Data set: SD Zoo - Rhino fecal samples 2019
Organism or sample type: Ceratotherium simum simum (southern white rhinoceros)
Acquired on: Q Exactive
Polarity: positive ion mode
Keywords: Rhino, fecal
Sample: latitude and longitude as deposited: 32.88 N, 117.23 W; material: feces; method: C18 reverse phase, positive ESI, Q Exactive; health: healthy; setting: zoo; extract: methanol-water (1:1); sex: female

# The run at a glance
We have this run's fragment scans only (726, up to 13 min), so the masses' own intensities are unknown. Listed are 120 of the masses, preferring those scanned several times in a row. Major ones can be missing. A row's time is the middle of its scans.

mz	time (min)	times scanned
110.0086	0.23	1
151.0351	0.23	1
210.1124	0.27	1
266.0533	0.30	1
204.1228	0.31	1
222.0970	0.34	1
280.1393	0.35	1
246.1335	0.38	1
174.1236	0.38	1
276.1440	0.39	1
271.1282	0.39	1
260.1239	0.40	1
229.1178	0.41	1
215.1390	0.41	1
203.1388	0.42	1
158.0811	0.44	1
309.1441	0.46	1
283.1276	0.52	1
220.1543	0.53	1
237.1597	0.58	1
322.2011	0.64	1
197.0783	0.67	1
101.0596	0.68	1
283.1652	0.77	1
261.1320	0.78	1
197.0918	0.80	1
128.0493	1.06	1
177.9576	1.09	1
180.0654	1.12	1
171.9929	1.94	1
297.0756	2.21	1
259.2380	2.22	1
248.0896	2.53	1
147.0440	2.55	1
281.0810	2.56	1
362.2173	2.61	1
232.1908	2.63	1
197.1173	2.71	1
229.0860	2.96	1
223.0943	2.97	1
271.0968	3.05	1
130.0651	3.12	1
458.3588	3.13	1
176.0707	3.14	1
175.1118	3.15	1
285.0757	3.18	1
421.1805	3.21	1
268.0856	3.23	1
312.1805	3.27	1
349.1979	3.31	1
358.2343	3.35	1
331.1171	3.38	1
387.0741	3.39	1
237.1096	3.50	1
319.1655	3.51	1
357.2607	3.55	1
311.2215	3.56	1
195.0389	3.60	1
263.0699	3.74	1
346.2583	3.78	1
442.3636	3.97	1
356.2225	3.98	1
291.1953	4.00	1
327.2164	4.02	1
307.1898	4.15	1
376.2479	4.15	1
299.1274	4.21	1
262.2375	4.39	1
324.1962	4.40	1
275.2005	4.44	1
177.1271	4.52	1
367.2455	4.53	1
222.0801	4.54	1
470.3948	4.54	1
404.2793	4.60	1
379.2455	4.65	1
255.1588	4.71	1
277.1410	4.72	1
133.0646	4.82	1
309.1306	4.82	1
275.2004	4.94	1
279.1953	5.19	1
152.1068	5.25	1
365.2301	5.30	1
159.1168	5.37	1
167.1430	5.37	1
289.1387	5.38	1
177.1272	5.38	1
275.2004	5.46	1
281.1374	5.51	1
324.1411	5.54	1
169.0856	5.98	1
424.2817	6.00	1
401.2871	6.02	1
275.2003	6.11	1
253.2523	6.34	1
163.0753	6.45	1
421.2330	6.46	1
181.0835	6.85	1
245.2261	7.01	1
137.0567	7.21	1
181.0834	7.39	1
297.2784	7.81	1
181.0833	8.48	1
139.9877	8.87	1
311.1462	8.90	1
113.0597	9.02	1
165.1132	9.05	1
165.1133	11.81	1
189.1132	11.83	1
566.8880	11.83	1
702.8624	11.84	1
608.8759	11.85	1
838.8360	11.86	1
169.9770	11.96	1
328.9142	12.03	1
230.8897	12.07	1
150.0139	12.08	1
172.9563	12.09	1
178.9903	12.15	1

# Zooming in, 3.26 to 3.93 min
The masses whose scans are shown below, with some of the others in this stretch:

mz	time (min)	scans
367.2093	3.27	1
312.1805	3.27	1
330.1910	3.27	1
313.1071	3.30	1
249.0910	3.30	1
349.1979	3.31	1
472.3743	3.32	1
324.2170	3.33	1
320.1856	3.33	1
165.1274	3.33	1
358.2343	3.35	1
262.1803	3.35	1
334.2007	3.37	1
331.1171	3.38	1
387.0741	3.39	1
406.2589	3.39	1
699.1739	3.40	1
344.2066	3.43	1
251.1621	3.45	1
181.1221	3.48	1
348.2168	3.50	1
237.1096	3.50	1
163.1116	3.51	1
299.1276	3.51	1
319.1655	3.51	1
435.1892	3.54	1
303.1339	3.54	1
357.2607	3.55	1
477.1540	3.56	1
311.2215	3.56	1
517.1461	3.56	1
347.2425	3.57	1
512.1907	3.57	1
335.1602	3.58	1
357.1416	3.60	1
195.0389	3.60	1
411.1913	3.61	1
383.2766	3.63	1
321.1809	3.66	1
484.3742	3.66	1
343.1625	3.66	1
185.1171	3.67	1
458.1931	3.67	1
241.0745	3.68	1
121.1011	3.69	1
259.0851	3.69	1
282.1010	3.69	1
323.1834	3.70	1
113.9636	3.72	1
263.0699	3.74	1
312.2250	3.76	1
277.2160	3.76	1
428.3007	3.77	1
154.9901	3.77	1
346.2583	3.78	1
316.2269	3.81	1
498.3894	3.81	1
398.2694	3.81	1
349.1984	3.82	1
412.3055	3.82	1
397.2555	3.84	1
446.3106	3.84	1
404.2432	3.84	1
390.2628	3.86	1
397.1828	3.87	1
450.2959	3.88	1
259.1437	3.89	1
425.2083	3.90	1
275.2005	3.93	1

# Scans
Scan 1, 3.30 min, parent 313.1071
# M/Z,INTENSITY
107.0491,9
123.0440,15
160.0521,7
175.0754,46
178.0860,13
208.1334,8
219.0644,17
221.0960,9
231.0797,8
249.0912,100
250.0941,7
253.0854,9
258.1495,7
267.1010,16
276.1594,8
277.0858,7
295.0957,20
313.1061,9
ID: Ion C18H17O5+, likely [M+H]+ of C18H16O5; structure open.

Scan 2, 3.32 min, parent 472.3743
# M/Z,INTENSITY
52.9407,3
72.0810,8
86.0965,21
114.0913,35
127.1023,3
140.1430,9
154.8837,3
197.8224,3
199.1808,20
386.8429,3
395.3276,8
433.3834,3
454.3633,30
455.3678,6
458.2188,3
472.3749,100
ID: Best formula C25H49N3O5 as [M+H]+; not identified further.

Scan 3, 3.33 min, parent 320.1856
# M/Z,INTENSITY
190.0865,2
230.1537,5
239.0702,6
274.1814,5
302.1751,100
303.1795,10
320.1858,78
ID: Composition C18H26NO4+; not identified further.
Possible structures for C18H25NO4 [M+H]+ (probability): CC1=CC2(CCCCN3C(C4CC(C)C(=O)O4)CCC32)OC1=O 0.13; not listed 0.87

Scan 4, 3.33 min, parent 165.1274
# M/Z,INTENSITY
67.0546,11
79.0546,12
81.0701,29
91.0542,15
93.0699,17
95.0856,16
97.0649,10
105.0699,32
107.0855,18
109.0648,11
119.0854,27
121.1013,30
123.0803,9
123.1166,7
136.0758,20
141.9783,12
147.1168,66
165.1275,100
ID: Composition C11H17O+; not identified further.

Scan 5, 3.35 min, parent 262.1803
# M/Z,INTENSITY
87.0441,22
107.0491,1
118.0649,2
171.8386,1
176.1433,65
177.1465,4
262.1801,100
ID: Composition C16H24NO2+; not identified further.

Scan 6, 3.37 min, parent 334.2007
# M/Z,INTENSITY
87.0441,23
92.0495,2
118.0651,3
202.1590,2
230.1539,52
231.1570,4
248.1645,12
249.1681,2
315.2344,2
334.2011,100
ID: Composition C19H28NO4+; not identified further.

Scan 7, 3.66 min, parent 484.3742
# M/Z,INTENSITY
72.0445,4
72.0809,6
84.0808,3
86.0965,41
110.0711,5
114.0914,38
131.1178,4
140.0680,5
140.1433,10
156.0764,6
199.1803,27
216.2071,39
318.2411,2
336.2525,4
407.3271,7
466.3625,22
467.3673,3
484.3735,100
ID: Tentative composition C26H50N3O5+.

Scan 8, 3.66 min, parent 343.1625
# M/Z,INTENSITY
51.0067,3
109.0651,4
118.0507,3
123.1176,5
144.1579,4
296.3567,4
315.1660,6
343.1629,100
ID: Tentative composition C17H24N2NaO4+. This scan alone may not settle the call.

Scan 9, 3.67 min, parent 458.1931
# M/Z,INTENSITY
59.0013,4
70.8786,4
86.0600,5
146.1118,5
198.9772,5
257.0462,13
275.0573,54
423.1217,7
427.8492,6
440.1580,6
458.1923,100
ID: Low-mass fragments fit 86.0600 C4H8NO+.

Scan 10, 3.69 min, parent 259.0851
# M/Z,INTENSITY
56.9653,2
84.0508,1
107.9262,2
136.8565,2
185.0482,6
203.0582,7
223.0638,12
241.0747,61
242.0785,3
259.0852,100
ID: Reads as metal adduct ion.

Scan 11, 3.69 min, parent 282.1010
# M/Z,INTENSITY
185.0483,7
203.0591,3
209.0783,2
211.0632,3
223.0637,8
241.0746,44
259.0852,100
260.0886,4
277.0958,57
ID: Reads as metal adduct ion.

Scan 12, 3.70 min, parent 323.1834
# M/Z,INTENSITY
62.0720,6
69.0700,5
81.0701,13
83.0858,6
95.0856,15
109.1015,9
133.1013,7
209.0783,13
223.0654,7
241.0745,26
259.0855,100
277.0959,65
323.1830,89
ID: Low-mass fragments fit 133.1013 C10H13+, 109.1015 C8H13+, 95.0856 C7H11+, 83.0858 C6H11+, 81.0701 C6H9+.

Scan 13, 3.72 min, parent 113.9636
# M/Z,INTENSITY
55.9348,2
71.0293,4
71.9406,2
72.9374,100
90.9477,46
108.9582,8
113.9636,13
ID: Reads as iron adduct ion (FeC2H4NO+).

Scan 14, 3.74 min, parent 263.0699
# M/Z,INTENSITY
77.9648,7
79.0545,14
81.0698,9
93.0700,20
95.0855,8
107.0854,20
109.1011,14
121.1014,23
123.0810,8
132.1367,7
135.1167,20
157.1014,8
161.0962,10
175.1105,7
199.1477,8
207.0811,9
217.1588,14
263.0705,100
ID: Tentative composition C17H11O3+. This scan alone may not settle the call.

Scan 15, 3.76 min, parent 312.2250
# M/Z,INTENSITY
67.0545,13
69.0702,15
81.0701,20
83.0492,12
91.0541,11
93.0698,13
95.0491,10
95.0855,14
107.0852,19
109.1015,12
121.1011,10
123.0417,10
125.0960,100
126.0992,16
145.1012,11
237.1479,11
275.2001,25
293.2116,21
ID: Low-mass fragments fit 107.0852 C8H11+, 95.0855 C7H11+, 81.0701 C6H9+, 69.0702 C5H9+, 67.0545 C5H7+.

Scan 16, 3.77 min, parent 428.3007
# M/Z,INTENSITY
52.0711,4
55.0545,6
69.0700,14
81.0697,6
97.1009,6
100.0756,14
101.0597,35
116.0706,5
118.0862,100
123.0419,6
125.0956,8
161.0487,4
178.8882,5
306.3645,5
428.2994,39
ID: Tentative composition C23H42NO6+. This scan alone may not settle the call.

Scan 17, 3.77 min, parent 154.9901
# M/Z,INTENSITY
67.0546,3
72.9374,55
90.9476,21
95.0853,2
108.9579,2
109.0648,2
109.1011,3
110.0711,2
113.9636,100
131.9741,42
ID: Reads as inorganic or metal-containing ion.

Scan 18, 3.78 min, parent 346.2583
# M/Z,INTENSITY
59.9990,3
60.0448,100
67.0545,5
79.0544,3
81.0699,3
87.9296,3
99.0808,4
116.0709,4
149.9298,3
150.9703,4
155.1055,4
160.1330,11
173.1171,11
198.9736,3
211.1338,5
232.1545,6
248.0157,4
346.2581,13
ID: Tentative composition C18H36NO5+. This scan alone may not settle the call.

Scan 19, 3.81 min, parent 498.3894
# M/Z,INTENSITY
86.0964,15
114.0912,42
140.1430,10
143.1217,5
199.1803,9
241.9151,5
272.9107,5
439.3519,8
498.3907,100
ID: Tentative composition C27H52N3O5+. This scan alone may not settle the call.

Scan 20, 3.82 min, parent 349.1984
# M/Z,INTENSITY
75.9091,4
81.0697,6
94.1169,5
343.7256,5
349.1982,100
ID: Composition C18H30NaO5+; not identified further. Another ion of the same compound would help confirm this.

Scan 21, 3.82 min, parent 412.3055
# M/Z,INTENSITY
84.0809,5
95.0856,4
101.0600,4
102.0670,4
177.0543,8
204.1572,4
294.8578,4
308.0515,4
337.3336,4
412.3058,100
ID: Ion C23H42NO5+, likely [M+H]+ of C23H41NO5; structure open.
Possible structures for C23H38O5 [M+NH4]+ (probability): Gemeprost, CCCCC(C)(C)C(O)C=CC1C(O)CC(=O)C1CCCCC=CC(=O)OC 0.10; not listed 0.90

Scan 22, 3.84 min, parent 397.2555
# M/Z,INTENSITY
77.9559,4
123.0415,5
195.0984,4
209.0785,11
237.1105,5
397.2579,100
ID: Tentative composition C20H38NaO6+. This scan alone may not settle the call.

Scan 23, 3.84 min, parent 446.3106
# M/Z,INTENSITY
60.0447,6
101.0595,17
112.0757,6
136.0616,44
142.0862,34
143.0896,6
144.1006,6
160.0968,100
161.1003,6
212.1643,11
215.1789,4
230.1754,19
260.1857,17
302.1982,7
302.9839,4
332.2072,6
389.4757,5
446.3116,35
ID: Tentative composition C23H44NO7+.
Possible structures for C23H43NO7 [M+H]+ (probability): CCC1CCC(C)C(OC2C(C)CC(C)C(OC3OCC(C)(O)C(NC)C3O)C2O)O1 0.33; not listed 0.67

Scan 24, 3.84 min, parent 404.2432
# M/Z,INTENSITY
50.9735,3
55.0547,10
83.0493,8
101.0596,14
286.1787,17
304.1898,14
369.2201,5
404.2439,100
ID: Low-mass fragments fit 101.0596 C5H9O2+, 83.0493 C5H7O+, 55.0547 C4H7+.

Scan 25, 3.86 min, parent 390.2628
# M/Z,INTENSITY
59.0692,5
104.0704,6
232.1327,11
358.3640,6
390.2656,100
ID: Tentative composition C23H36NO4+. This scan alone may not settle the call.
Possible structures for C23H35NO4 [M+H]+ (probability): CC12CCC3C(CC(=O)C4CC(OC(=O)CCCN)CCC43C)C1CCC2=O 0.13; CC(N)CC(=O)OC1CCC2(C)C(C1)C(=O)CC1C3CCC(=O)C3(C)CCC12 0.03; not listed 0.84

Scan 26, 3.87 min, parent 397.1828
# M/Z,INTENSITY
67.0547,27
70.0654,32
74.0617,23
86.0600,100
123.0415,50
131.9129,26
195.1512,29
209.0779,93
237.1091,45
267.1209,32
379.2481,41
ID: Low-mass fragments fit 86.0600 C4H8NO+, 70.0654 C4H8N+. Often a marker: 70.0654 (proline immonium); isomers are possible.

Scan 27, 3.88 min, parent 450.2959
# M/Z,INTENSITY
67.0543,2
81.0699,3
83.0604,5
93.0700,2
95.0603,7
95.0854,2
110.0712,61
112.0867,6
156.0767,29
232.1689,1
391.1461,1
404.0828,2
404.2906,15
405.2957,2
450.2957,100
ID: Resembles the [M+H]+ spectrum of FA 18:2 amide of histidine (m/z 418.3064); the precursor differs by +O2. So [M+H]+ of C24H39N3O5. Suggests two more oxygens. Treat the relationship as a lead only.

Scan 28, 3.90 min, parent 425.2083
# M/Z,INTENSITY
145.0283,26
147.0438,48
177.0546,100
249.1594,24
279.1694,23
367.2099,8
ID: Ion C24H29N2O5+, likely [M+H]+ of C24H28N2O5; structure open.
Possible structures for C24H28N2O5 [M+H]+ (probability): COc1cc(C=CC(=O)NCCCCCNC(=O)C=Cc2ccc(O)cc2)ccc1O (in silico) 0.22; not listed 0.78

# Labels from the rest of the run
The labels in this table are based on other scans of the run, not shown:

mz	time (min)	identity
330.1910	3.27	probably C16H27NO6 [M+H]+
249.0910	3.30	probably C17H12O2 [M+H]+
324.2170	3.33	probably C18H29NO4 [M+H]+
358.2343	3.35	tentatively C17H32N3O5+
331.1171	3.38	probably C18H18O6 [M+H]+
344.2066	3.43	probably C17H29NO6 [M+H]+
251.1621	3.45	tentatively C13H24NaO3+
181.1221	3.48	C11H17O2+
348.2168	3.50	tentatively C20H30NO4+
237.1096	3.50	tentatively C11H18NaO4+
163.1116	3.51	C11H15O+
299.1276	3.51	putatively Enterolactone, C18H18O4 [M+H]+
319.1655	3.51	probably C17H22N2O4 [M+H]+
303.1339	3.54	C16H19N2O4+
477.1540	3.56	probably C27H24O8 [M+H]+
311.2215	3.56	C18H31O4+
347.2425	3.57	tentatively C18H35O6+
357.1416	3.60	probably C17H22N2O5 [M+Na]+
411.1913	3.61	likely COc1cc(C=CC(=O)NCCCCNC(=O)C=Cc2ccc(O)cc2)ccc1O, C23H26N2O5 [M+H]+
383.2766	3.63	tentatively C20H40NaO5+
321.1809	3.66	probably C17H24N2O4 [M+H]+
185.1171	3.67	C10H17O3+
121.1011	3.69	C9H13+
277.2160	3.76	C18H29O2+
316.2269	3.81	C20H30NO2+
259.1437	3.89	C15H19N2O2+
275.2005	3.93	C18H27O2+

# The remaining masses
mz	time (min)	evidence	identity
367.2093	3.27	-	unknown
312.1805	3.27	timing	probably [M+H-H2O]+ of the molecule that gives 330.1910 (C16H27NO6)
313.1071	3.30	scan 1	probably C18H16O5 [M+H]+
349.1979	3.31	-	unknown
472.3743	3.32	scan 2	probably C25H49N3O5 [M+H]+
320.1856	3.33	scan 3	C18H26NO4+
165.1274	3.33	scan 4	C11H17O+
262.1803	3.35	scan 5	C16H24NO2+
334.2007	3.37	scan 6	C19H28NO4+
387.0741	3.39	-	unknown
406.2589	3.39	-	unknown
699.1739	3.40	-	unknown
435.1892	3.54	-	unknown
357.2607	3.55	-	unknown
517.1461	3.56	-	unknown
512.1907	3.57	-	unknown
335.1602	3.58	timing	probably [M+H]+ of the molecule that gives 357.1416 (C17H22N2O5)
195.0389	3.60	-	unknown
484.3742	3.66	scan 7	tentatively C26H50N3O5+
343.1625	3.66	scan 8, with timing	probably [M+Na]+ of the molecule that gives 321.1809 (C17H24N2O4)
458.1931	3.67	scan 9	unknown
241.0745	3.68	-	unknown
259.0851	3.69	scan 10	probably a metal adduct ion
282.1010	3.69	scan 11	probably a metal adduct ion
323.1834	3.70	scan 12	unknown
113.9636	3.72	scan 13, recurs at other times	probably an iron adduct ion (perhaps background, or a peak's tail)
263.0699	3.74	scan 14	tentatively C17H11O3+
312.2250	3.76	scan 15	unknown
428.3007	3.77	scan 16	tentatively C23H42NO6+
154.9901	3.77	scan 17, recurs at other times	probably an inorganic or metal-containing ion (perhaps background, or a peak's tail)
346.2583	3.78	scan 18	tentatively C18H36NO5+
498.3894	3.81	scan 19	tentatively C27H52N3O5+
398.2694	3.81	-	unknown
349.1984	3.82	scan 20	probably C18H30NaO5+
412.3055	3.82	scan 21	probably C23H41NO5 [M+H]+
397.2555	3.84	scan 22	tentatively C20H38NaO6+
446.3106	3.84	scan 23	tentatively C23H44NO7+
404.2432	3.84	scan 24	unknown
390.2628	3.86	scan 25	tentatively C23H36NO4+
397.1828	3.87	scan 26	unknown
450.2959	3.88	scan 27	probably C24H39N3O5 [M+H]+
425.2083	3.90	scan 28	probably C24H28N2O5 [M+H]+

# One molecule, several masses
- At 3.27 min, 2 masses probably come from one molecule, C16H27NO6: 330.1910 [M+H]+ and 312.1805 [M+H-H2O]+.
- At 3.60 min, 2 masses probably come from one molecule, C17H22N2O5: 357.1416 [M+Na]+ and 335.1602 [M+H]+.
- At 3.66 min, 2 masses probably come from one molecule, C17H24N2O4: 321.1809 [M+H]+ and 343.1625 [M+Na]+.